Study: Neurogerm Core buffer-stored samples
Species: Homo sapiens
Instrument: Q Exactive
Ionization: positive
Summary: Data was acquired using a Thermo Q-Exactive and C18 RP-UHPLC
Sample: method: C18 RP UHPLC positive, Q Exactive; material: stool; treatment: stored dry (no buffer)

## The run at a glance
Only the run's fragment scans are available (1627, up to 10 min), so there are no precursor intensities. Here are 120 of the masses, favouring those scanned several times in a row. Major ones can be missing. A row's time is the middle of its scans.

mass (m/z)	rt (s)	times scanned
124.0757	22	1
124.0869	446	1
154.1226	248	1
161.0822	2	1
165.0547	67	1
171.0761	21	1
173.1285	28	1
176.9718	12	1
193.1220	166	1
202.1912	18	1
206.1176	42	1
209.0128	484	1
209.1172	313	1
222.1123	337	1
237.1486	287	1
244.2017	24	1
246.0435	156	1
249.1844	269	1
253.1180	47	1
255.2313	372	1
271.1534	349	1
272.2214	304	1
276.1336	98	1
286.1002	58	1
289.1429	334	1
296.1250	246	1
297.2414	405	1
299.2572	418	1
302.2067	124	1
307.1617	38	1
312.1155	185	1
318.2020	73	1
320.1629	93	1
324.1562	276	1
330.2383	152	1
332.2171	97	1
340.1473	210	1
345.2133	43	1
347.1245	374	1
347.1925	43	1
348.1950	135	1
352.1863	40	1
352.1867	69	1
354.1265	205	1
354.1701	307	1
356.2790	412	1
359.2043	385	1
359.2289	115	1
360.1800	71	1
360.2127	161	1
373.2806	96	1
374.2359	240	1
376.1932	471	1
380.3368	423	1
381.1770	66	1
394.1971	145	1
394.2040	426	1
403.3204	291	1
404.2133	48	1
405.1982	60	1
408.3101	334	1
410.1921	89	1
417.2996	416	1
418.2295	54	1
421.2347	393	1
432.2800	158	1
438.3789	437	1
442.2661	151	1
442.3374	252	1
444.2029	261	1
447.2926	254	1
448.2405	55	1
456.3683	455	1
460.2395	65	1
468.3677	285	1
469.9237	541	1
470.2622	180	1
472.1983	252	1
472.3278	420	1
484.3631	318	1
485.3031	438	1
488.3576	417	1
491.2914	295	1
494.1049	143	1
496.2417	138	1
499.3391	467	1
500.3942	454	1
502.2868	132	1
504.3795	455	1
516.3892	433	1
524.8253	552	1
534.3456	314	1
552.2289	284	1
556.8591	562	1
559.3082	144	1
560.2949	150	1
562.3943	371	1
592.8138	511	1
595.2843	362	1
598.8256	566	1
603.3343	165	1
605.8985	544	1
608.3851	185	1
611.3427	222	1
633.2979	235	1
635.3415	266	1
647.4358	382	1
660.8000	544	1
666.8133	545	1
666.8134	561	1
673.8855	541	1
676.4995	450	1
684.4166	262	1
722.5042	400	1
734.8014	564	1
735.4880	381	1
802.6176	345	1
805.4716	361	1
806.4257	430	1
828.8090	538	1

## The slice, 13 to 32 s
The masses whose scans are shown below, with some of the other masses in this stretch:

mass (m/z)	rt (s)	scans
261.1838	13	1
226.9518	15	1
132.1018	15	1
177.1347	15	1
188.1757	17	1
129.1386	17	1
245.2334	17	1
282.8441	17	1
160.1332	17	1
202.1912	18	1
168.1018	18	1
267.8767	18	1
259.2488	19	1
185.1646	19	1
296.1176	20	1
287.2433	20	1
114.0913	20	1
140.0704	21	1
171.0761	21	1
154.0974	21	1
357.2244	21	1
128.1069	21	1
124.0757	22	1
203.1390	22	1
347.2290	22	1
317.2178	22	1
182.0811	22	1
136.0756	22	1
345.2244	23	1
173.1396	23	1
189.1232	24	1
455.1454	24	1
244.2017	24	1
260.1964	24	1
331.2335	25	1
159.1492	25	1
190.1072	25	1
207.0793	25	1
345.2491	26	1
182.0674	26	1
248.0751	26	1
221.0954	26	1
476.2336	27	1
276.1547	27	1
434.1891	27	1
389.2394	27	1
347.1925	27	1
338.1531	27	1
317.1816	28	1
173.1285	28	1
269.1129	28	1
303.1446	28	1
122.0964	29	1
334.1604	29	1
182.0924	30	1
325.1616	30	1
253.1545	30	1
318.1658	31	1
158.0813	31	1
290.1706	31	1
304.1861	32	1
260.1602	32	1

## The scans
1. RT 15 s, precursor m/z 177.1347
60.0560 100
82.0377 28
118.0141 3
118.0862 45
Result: Tentative composition C6H17N4O2+.
Peak formulas, by exact mass: 118.0862 = C5H12NO2+

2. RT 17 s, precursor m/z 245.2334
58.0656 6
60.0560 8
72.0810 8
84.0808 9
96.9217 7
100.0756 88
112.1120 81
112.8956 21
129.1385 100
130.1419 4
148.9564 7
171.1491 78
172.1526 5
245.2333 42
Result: Neutral formula C12H28N4O ([M+H]+); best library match N1-acetylspermine, SMILES CC(=O)NCCCNCCCCNCCCN. Compound class: Organic acids and derivatives / Carboxylic acids and derivatives.
Peak formulas, by exact mass: 58.0656 = C3H8N+; 72.0810 = C4H10N+; 84.0808 = C5H10N+; 100.0756 = C5H10NO+ (*CCCNC(C)=O); 112.1120 = C7H14N+; 129.1385 = C7H17N2+ (*CCCCNCCCN); 171.1491 = C9H19N2O+ (*CCCCNCCCNC(C)=O); 245.2333 = C12H29N4O+ precursor

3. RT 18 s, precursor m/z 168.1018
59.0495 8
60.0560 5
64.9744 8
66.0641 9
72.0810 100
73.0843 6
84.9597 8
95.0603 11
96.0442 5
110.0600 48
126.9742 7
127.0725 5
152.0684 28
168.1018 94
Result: Composition C9H14NO2+; not identified further.
Peak formulas, by exact mass: 59.0495 = C3H7O+; 72.0810 = C4H10N+; 96.0442 = C5H6NO+; 110.0600 = C6H8NO+; 168.1018 = C9H14NO2+ precursor

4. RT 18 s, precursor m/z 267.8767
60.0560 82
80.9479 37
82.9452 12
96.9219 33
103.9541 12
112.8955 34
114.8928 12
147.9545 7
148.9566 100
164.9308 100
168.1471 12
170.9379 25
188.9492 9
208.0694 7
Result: Likely inorganic or metal-containing ion.

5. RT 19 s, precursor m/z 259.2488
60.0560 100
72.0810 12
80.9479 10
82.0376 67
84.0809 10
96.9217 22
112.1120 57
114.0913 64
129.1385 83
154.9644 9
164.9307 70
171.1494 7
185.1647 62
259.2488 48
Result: Low-mass fragments fit 171.1494 C9H19N2O+, 129.1385 C7H17N2+, 114.0913 C6H12NO+, 112.1120 C7H14N+, 84.0809 C5H10N+, 72.0810 C4H10N+.

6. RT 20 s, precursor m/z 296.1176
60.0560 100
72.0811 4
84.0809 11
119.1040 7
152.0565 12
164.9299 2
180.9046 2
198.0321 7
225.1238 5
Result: Low-mass fragments fit 84.0809 C5H10N+.

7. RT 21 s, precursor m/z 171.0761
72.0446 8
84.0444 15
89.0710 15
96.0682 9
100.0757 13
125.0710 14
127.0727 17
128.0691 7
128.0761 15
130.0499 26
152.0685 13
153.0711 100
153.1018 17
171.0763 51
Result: Likely formula C7H10N2O3 ([M+H]+, ion C7H11N2O3+).

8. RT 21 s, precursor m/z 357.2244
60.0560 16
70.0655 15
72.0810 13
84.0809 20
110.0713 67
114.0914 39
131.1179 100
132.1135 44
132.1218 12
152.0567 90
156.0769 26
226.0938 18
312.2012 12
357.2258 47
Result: Low-mass fragments fit 156.0769 C6H10N3O2+, 132.1135 C5H14N3O+, 131.1179 C6H15N2O+, 114.0914 C6H12NO+, 110.0713 C5H8N3+, 84.0809 C5H10N+, 72.0810 C4H10N+, 70.0655 C4H8N+. Possible markers: 110.0713 (histidine immonium), 84.0809 (lysine or pipecolate immonium), 70.0655 (proline immonium).

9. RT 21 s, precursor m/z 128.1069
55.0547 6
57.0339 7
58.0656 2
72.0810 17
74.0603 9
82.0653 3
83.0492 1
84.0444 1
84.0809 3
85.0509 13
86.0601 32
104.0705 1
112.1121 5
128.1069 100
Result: Composition C7H14NO+; not identified further.
Peak formulas, by exact mass: 55.0547 = C4H7+; 57.0339 = C3H5O+; 58.0656 = C3H8N+; 72.0810 = C4H10N+; 74.0603 = C3H8NO+; 82.0653 = C5H8N+; 84.0809 = C5H10N+; 86.0601 = C4H8NO+; 128.1069 = C7H14NO+ precursor

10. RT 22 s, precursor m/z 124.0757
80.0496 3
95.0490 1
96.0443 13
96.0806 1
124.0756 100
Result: Likely formula C7H9NO ([M+H]+, ion C7H10NO+).
Ranked candidates for C7H9NO [M+H]+: 0.11 1-Ethyl-1H-pyrrole-2-carbaldehyde, CCn1cccc1C=O; 0.89 something else
Peak formulas, by exact mass: 80.0496 = C5H6N+; 95.0490 = C6H7O+; 96.0443 = C5H6NO+; 96.0806 = C6H10N+; 124.0756 = C7H10NO+ precursor

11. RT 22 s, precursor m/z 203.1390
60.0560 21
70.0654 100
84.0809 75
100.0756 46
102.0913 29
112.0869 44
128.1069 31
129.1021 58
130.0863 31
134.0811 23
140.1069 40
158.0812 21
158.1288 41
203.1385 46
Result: Composition C9H19N2O3+; not identified further. Class: Carboxylic acids and derivatives.
Peak formulas, by exact mass: 70.0654 = C4H8N+; 84.0809 = C5H10N+; 100.0756 = C5H10NO+; 102.0913 = C5H12NO+; 128.1069 = C7H14NO+; 129.1021 = C6H13N2O+; 130.0863 = C6H12NO2+; 134.0811 = C5H12NO3+; 140.1069 = C8H14NO+; 158.0812 = C7H12NO3+; 203.1385 = C9H19N2O3+ precursor

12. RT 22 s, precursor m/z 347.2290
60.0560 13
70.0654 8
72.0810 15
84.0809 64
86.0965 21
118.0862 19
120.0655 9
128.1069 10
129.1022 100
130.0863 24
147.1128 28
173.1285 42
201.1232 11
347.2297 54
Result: Likely formula C15H30N4O5 ([M+H]+, ion C15H31N4O5+). Class: Polypeptides.
Ranked candidates for C15H30N4O5 [M+H]+: 0.13 isoleucylseryllysine, CCC(C)C(N)C(=O)NC(CO)C(=O)NC(CCCCN)C(=O)O; 0.09 Leu-Ser-Lys, CC(C)CC(N)C(=O)NC(CO)C(=O)NC(CCCCN)C(=O)O; 0.06 serylisoleucyllysine, CCC(C)C(NC(=O)C(N)CO)C(=O)NC(CCCCN)C(=O)O; 0.05 serylleucyllysine, CC(C)CC(NC(=O)C(N)CO)C(=O)NC(CCCCN)C(=O)O; 0.67 something else
Peak formulas, by exact mass: 70.0654 = C4H8N+; 72.0810 = C4H10N+; 84.0809 = C5H10N+; 86.0965 = C5H12N+; 118.0862 = C5H12NO2+; 120.0655 = C4H10NO3+; 128.1069 = C7H14NO+; 129.1022 = C6H13N2O+; 130.0863 = C6H12NO2+; 147.1128 = C6H15N2O2+; 173.1285 = C8H17N2O2+; 201.1232 = C9H17N2O3+; 347.2297 = C15H31N4O5+ precursor

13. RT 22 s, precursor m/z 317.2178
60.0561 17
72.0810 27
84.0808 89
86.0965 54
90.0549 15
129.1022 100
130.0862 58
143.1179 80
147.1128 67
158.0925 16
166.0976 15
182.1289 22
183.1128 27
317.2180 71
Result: Likely formula C14H28N4O4 ([M+H]+, ion C14H29N4O4+). Class: Polypeptides.
Ranked candidates for C14H28N4O4 [M+H]+: 0.09 leucylglycyllysine, CC(C)CC(N)C(=O)NCC(=O)NC(CCCCN)C(=O)O; 0.07 isoleucylglycyllysine, CCC(C)C(N)C(=O)NCC(=O)NC(CCCCN)C(=O)O; 0.04 glycylisoleucyllysine, CCC(C)C(NC(=O)CN)C(=O)NC(CCCCN)C(=O)O; 0.80 something else
Peak formulas, by exact mass: 72.0810 = C4H10N+; 84.0808 = C5H10N+; 86.0965 = C5H12N+; 90.0549 = C3H8NO2+; 129.1022 = C6H13N2O+; 130.0862 = C6H12NO2+; 143.1179 = C7H15N2O+; 147.1128 = C6H15N2O2+; 158.0925 = C6H12N3O2+; 166.0976 = C8H12N3O+; 182.1289 = C9H16N3O+; 183.1128 = C9H15N2O2+; 317.2180 = C14H29N4O4+ precursor

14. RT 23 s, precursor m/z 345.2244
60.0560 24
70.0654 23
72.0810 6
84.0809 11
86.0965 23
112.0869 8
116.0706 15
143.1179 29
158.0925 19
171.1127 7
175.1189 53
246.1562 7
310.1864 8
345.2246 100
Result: [M+H]+ of C14H28N6O4; a weak lead is Gly-Ile-Arg, CCC(C)C(NC(=O)CN)C(=O)NC(CCCN=C(N)N)C(=O)O or something close to it. Class: Polypeptides.
Peak formulas, by exact mass: 70.0654 = C4H8N+; 72.0810 = C4H10N+; 84.0809 = C5H10N+; 86.0965 = C5H12N+; 112.0869 = C5H10N3+; 116.0706 = C5H10NO2+; 143.1179 = C7H15N2O+; 158.0925 = C6H12N3O2+; 171.1127 = C8H15N2O2+; 175.1189 = C6H15N4O2+; 246.1562 = C9H20N5O3+; 310.1864 = C14H24N5O3+; 345.2246 = C14H29N6O4+ precursor

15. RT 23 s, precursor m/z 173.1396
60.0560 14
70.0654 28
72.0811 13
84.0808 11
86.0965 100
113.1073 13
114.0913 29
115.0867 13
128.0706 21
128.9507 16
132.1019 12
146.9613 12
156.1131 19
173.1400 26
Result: Likely formula C7H16N4O ([M+H]+, ion C7H17N4O+).
Peak formulas, by exact mass: 70.0654 = C4H8N+; 72.0811 = C4H10N+; 84.0808 = C5H10N+; 86.0965 = C5H12N+; 113.1073 = C6H13N2+; 114.0913 = C6H12NO+; 115.0867 = C5H11N2O+; 156.1131 = C7H14N3O+; 173.1400 = C7H17N4O+ precursor

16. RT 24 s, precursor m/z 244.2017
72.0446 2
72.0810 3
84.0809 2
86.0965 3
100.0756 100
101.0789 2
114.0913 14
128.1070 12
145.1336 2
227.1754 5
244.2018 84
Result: Likely formula C12H25N3O2 ([M+H]+, ion C12H26N3O2+). Class: Carboxylic acids and derivatives.
Ranked candidates for C12H25N3O2 [M+H]+: 0.17 CCC(=O)NCCCCNCCCNC(C)=O (in silico); 0.04 CCC(=O)NCCCNCCCCNC(C)=O (in silico); 0.79 something else
Peak formulas, by exact mass: 100.0756 = C5H10NO+; 114.0913 = C6H12NO+; 128.1070 = C7H14NO+; 227.1754 = C12H23N2O2+; 244.2018 = C12H26N3O2+ precursor

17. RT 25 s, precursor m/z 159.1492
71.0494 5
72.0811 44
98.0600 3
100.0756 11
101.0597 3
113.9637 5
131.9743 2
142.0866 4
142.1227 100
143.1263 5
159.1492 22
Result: Likely formula C8H18N2O ([M+H]+, ion C8H19N2O+). Class: Carboximidic acids and derivatives.
Ranked candidates for C8H18N2O [M+H]+: 0.12 CCC=C(O)NCCCCN (in silico); 0.88 something else
Peak formulas, by exact mass: 71.0494 = C4H7O+; 72.0811 = C4H10N+; 100.0756 = C5H10NO+; 142.1227 = C8H16NO+; 159.1492 = C8H19N2O+ precursor

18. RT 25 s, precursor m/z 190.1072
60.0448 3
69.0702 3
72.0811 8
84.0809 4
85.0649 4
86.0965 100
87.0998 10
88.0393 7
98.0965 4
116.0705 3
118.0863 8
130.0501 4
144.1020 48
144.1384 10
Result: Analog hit: Gly-Ile | CCC(C)C(NC(=O)CN)C(=O)O | [M+H]+ | delta +0.9840 | +O -HN. (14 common, 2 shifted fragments) Likely C8H15NO4, observed as [M+H]+. The scaffold is a hypothesis.
Peak formulas, by exact mass: 60.0448 = C2H6NO+; 69.0702 = C5H9+; 72.0811 = C4H10N+; 84.0809 = C5H10N+; 85.0649 = C5H9O+; 86.0965 = C5H12N+; 88.0393 = C3H6NO2+; 116.0705 = C5H10NO2+; 118.0863 = C5H12NO2+; 130.0501 = C5H8NO3+; 144.1020 = C7H14NO2+

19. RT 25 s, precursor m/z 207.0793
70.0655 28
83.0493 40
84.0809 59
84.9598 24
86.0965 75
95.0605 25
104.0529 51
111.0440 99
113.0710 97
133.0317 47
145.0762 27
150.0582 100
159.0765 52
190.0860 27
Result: Level 3: C7H14N2O3S | [M+H]+ | Glycyl-dl-methionine or isomer | CSCCC(NC(=O)CN)C(=O)O. Belongs to Carboxylic acids and derivatives.
Peak formulas, by exact mass: 70.0655 = C4H8N+; 83.0493 = C5H7O+; 84.0809 = C5H10N+; 86.0965 = C5H12N+; 95.0605 = C5H7N2+; 104.0529 = C4H10NS+; 111.0440 = C6H7O2+; 113.0710 = C5H9N2O+; 133.0317 = C5H9O2S+; 150.0582 = C5H12NO2S+; 159.0765 = C6H11N2O3+

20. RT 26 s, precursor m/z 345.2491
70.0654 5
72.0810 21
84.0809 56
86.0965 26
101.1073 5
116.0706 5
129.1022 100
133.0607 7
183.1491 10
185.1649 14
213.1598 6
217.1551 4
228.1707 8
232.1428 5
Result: Likely formula C16H32N4O4 ([M+H]+, ion C16H33N4O4+). Class: Polypeptides.
Ranked candidates for C16H32N4O4 [M+H]+: 0.44 Lys-Val-Val, CC(C)C(NC(=O)C(NC(=O)C(N)CCCCN)C(C)C)C(=O)O; 0.56 something else
Peak formulas, by exact mass: 70.0654 = C4H8N+; 72.0810 = C4H10N+; 84.0809 = C5H10N+; 86.0965 = C5H12N+; 101.1073 = C5H13N2+; 116.0706 = C5H10NO2+; 129.1022 = C6H13N2O+; 133.0607 = C4H9N2O3+; 183.1491 = C10H19N2O+; 185.1649 = C10H21N2O+; 213.1598 = C11H21N2O2+; 217.1551 = C10H21N2O3+; 228.1707 = C11H22N3O2+

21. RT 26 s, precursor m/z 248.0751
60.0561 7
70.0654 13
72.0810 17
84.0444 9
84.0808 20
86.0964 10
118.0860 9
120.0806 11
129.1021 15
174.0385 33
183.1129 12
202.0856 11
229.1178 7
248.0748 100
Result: Low-mass fragments fit 120.0806 C8H10N+, 118.0860 C5H12NO2+, 86.0964 C5H12N+, 84.0808 C5H10N+, 84.0444 C4H6NO+, 72.0810 C4H10N+, 70.0654 C4H8N+. Possible markers: 120.0806 (phenylalanine immonium), 86.0964 (leucine or isoleucine immonium), 84.0808 (lysine or pipecolate immonium).

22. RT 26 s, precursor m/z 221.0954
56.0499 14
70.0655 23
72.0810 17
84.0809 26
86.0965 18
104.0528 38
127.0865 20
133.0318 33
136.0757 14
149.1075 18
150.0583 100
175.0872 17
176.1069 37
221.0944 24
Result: Likely formula C8H16N2O3S ([M+H]+, ion C8H17N2O3S+). Class: Carboxylic acids and derivatives.
Peak formulas, by exact mass: 56.0499 = C3H6N+; 70.0655 = C4H8N+; 72.0810 = C4H10N+; 84.0809 = C5H10N+; 86.0965 = C5H12N+; 104.0528 = C4H10NS+; 127.0865 = C6H11N2O+; 133.0318 = C5H9O2S+; 136.0757 = C8H10NO+; 150.0583 = C5H12NO2S+; 221.0944 = C8H17N2O3S+ precursor

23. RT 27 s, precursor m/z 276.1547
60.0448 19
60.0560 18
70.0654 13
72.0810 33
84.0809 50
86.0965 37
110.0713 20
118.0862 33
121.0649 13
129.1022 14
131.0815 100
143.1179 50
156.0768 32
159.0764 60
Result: Likely formula C11H21N3O5 ([M+H]+, ion C11H22N3O5+).
Ranked candidates for C11H21N3O5 [M+H]+: 0.15 Gly-Leu-Ser, CC(C)CC(NC(=O)CN)C(=O)NC(CO)C(=O)O; 0.85 something else
Peak formulas, by exact mass: 60.0448 = C2H6NO+; 70.0654 = C4H8N+; 72.0810 = C4H10N+; 84.0809 = C5H10N+; 86.0965 = C5H12N+; 110.0713 = C5H8N3+; 118.0862 = C5H12NO2+; 121.0649 = C8H9O+; 129.1022 = C6H13N2O+; 131.0815 = C5H11N2O2+; 143.1179 = C7H15N2O+; 156.0768 = C6H10N3O2+; 159.0764 = C6H11N2O3+

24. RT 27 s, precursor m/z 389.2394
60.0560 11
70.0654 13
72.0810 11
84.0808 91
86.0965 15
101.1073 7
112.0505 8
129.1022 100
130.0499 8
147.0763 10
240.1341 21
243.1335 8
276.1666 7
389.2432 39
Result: [M+H]+ of C17H32N4O6; a weak lead is glutamylleucyllysine, CC(C)CC(NC(=O)C(N)CCC(=O)O)C(=O)NC(CCCCN)C(=O)O or something close to it. Class: Polypeptides.
Ranked candidates for C17H32N4O6 [M+H]+: 0.20 glutamylleucyllysine, CC(C)CC(NC(=O)C(N)CCC(=O)O)C(=O)NC(CCCCN)C(=O)O; 0.09 leucylglutamyllysine, CC(C)CC(N)C(=O)NC(CCC(=O)O)C(=O)NC(CCCCN)C(=O)O; 0.06 glutamylisoleucyllysine, CCC(C)C(NC(=O)C(N)CCC(=O)O)C(=O)NC(CCCCN)C(=O)O; 0.04 IEK, CCC(C)C(N)C(=O)NC(CCC(=O)O)C(=O)NC(CCCCN)C(=O)O; 0.61 something else
Peak formulas, by exact mass: 70.0654 = C4H8N+; 72.0810 = C4H10N+; 84.0808 = C5H10N+; 86.0965 = C5H12N+; 101.1073 = C5H13N2+; 112.0505 = C4H6N3O+; 129.1022 = C6H13N2O+; 130.0499 = C5H8NO3+; 147.0763 = C5H11N2O3+; 240.1341 = C11H18N3O3+; 243.1335 = C11H19N2O4+; 389.2432 = C17H33N4O6+ precursor

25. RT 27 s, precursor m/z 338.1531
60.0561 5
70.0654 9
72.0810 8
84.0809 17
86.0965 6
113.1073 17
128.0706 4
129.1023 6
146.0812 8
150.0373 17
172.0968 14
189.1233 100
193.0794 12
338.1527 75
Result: Likely formula C16H23N3O3S ([M+H]+, ion C16H24N3O3S+).
Peak formulas, by exact mass: 70.0654 = C4H8N+; 72.0810 = C4H10N+; 84.0809 = C5H10N+; 86.0965 = C5H12N+; 113.1073 = C6H13N2+; 128.0706 = C6H10NO2+; 129.1023 = C6H13N2O+; 146.0812 = C6H12NO3+; 150.0373 = C8H8NS+; 172.0968 = C8H14NO3+; 189.1233 = C8H17N2O3+; 193.0794 = C10H13N2S+; 338.1527 = C16H24N3O3S+ precursor

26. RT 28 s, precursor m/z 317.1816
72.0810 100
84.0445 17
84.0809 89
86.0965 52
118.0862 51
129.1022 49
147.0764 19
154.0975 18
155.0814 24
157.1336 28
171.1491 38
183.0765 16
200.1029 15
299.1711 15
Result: Likely formula C13H24N4O5 ([M+H]+, ion C13H25N4O5+).
Peak formulas, by exact mass: 72.0810 = C4H10N+; 84.0445 = C4H6NO+; 84.0809 = C5H10N+; 86.0965 = C5H12N+; 118.0862 = C5H12NO2+; 129.1022 = C6H13N2O+; 147.0764 = C5H11N2O3+; 154.0975 = C7H12N3O+; 155.0814 = C7H11N2O2+; 157.1336 = C8H17N2O+; 171.1491 = C9H19N2O+; 183.0765 = C8H11N2O3+; 200.1029 = C8H14N3O3+; 299.1711 = C13H23N4O4+

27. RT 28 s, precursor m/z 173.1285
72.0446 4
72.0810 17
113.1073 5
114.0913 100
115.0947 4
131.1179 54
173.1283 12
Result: Neutral formula C8H16N2O2 ([M+H]+); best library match N-(4-acetamidobutyl)acetamide, SMILES CC(=O)NCCCCNC(C)=O. Belongs to Organic acids and derivatives / Carboxylic acids and derivatives.
Peak formulas, by exact mass: 72.0446 = C3H6NO+; 72.0810 = C4H10N+; 113.1073 = C6H13N2+; 114.0913 = C6H12NO+ (*CCCCNC(C)=O); 131.1179 = C6H15N2O+; 173.1283 = C8H17N2O2+ precursor

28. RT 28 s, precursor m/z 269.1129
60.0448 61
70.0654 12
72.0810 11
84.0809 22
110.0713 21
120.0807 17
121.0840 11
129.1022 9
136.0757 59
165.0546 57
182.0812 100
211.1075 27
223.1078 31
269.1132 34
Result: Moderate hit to Ser-Tyr, OC(=O)C(Cc1ccc(O)cc1)NC(=O)C(N)CO; C12H16N2O5 as [M+H]+. The formula is firmer than the structure. Belongs to Organic acids and derivatives / Carboxylic acids and derivatives.
Peak formulas, by exact mass: 60.0448 = C2H6NO+; 136.0757 = C8H10NO+; 165.0546 = C9H9O3+; 182.0812 = C9H12NO3+; 223.1078 = C11H15N2O3+; 269.1132 = C12H17N2O5+ precursor

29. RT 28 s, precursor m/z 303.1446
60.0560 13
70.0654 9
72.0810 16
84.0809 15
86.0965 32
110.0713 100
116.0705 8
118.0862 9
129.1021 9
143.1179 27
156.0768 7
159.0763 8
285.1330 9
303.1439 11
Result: [M+H]+ of C15H18N4O3; a weak lead is Histidinyl-Phenylalanine, NC(Cc1cnc[nH]1)C(=O)NC(Cc1ccccc1)C(=O)O or something close to it. Class: Carboxylic acids and derivatives.
Ranked candidates for C15H18N4O3 [M+H]+: 0.14 Histidinyl-Phenylalanine, NC(Cc1cnc[nH]1)C(=O)NC(Cc1ccccc1)C(=O)O; 0.06 Phe-his, NC(Cc1ccccc1)C(=O)NC(Cc1cnc[nH]1)C(=O)O; 0.80 something else
Peak formulas, by exact mass: 70.0654 = C4H8N+; 72.0810 = C4H10N+; 84.0809 = C5H10N+; 86.0965 = C5H12N+; 110.0713 = C5H8N3+; 116.0705 = C5H10NO2+; 118.0862 = C5H12NO2+; 129.1021 = C6H13N2O+; 143.1179 = C7H15N2O+; 156.0768 = C6H10N3O2+; 159.0763 = C6H11N2O3+; 303.1439 = C15H19N4O3+ precursor

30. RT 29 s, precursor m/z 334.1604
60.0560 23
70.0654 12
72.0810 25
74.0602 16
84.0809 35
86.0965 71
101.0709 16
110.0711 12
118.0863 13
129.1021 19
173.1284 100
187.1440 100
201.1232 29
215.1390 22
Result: Likely formula C13H23N3O7 ([M+H]+, ion C13H24N3O7+).
Peak formulas, by exact mass: 70.0654 = C4H8N+; 72.0810 = C4H10N+; 74.0602 = C3H8NO+; 84.0809 = C5H10N+; 86.0965 = C5H12N+; 101.0709 = C4H9N2O+; 110.0711 = C5H8N3+; 118.0863 = C5H12NO2+; 129.1021 = C6H13N2O+; 173.1284 = C8H17N2O2+; 187.1440 = C9H19N2O2+; 201.1232 = C9H17N2O3+; 215.1390 = C10H19N2O3+

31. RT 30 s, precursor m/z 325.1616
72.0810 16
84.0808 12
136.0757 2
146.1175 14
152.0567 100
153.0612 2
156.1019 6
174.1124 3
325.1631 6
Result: Valacyclovir, C13H20N6O4, [M+H]+, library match (level 2). SMILES CC(C)C(N)C(=O)OCCOCn1cnc2c(O)nc(=N)[nH]c21 A positional isomer or stereoisomer could give the same spectrum. Belongs to Organic acids and derivatives > Carboxylic acids and derivatives.
Peak formulas, by exact mass: 72.0810 = C4H10N+ valine immonium; 84.0808 = C5H10N+; 146.1175 = C7H16NO2+ (*CCOC(=O)C(N)C(C)C); 152.0567 = C5H6N5O+ (*n1cnc2c(O)nc(=N)[nH]c21); 156.1019 = C8H14NO2+; 174.1124 = C8H16NO3+ (*COCCOC(=O)C(N)C(C)C); 325.1631 = C13H21N6O4+ precursor

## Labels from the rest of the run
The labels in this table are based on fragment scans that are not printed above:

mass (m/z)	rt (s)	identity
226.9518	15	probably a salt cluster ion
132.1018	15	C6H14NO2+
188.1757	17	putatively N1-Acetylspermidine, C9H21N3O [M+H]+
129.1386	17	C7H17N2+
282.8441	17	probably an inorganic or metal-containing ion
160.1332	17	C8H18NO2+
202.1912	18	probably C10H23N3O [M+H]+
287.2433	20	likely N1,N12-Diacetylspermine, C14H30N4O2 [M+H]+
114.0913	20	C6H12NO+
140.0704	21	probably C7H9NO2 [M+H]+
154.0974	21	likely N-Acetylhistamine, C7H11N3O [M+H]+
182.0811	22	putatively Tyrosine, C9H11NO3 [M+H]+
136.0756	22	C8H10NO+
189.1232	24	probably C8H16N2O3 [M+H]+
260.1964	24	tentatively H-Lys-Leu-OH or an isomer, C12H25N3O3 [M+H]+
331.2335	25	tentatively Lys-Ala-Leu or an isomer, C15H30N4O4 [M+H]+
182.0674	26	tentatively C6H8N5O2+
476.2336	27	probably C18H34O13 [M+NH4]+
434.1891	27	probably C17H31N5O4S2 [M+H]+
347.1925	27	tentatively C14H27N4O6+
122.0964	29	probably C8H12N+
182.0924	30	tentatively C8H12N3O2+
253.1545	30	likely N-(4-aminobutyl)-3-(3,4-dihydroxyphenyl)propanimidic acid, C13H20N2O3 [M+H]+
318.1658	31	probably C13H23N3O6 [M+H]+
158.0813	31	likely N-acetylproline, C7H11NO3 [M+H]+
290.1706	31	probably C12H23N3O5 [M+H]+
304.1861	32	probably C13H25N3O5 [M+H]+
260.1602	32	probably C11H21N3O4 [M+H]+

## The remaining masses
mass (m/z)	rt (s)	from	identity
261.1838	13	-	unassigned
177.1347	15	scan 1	tentatively C6H17N4O2+
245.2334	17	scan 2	putatively N1-acetylspermine, C12H28N4O [M+H]+
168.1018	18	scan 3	C9H14NO2+
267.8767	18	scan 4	probably an inorganic or metal-containing ion
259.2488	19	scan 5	unassigned
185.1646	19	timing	probably [M+H-NH3]+ of the molecule that gives 202.1912 (C10H23N3O)
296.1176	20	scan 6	unassigned
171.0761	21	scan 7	probably C7H10N2O3 [M+H]+
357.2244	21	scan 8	unassigned
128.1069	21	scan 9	C7H14NO+
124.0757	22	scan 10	probably C7H9NO [M+H]+
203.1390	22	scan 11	C9H19N2O3+
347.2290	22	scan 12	probably C15H30N4O5 [M+H]+
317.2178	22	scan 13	probably C14H28N4O4 [M+H]+
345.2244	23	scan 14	tentatively Gly-Ile-Arg or an isomer, C14H28N6O4 [M+H]+
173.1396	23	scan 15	probably C7H16N4O [M+H]+
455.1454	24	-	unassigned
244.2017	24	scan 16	probably C12H25N3O2 [M+H]+
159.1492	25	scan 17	probably C8H18N2O [M+H]+
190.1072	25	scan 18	probably C8H15NO4 [M+H]+
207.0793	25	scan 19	tentatively Glycyl-dl-methionine or an isomer, C7H14N2O3S [M+H]+
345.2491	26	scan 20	probably C16H32N4O4 [M+H]+
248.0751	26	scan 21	unassigned
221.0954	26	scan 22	probably C8H16N2O3S [M+H]+
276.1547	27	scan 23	probably C11H21N3O5 [M+H]+
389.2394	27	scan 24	tentatively glutamylleucyllysine or an isomer, C17H32N4O6 [M+H]+
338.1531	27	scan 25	probably C16H23N3O3S [M+H]+
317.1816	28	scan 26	probably C13H24N4O5 [M+H]+
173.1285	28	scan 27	putatively N-(4-acetamidobutyl)acetamide, C8H16N2O2 [M+H]+
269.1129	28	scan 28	tentatively Ser-Tyr or an isomer, C12H16N2O5 [M+H]+
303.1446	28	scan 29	tentatively Histidinyl-Phenylalanine or an isomer, C15H18N4O3 [M+H]+
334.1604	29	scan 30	probably C13H23N3O7 [M+H]+
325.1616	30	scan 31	putatively Valacyclovir, C13H20N6O4 [M+H]+

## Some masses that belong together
- At 18 s, 2 masses probably come from one molecule, C10H23N3O: 202.1912 [M+H]+ and 185.1646 [M+H-NH3]+.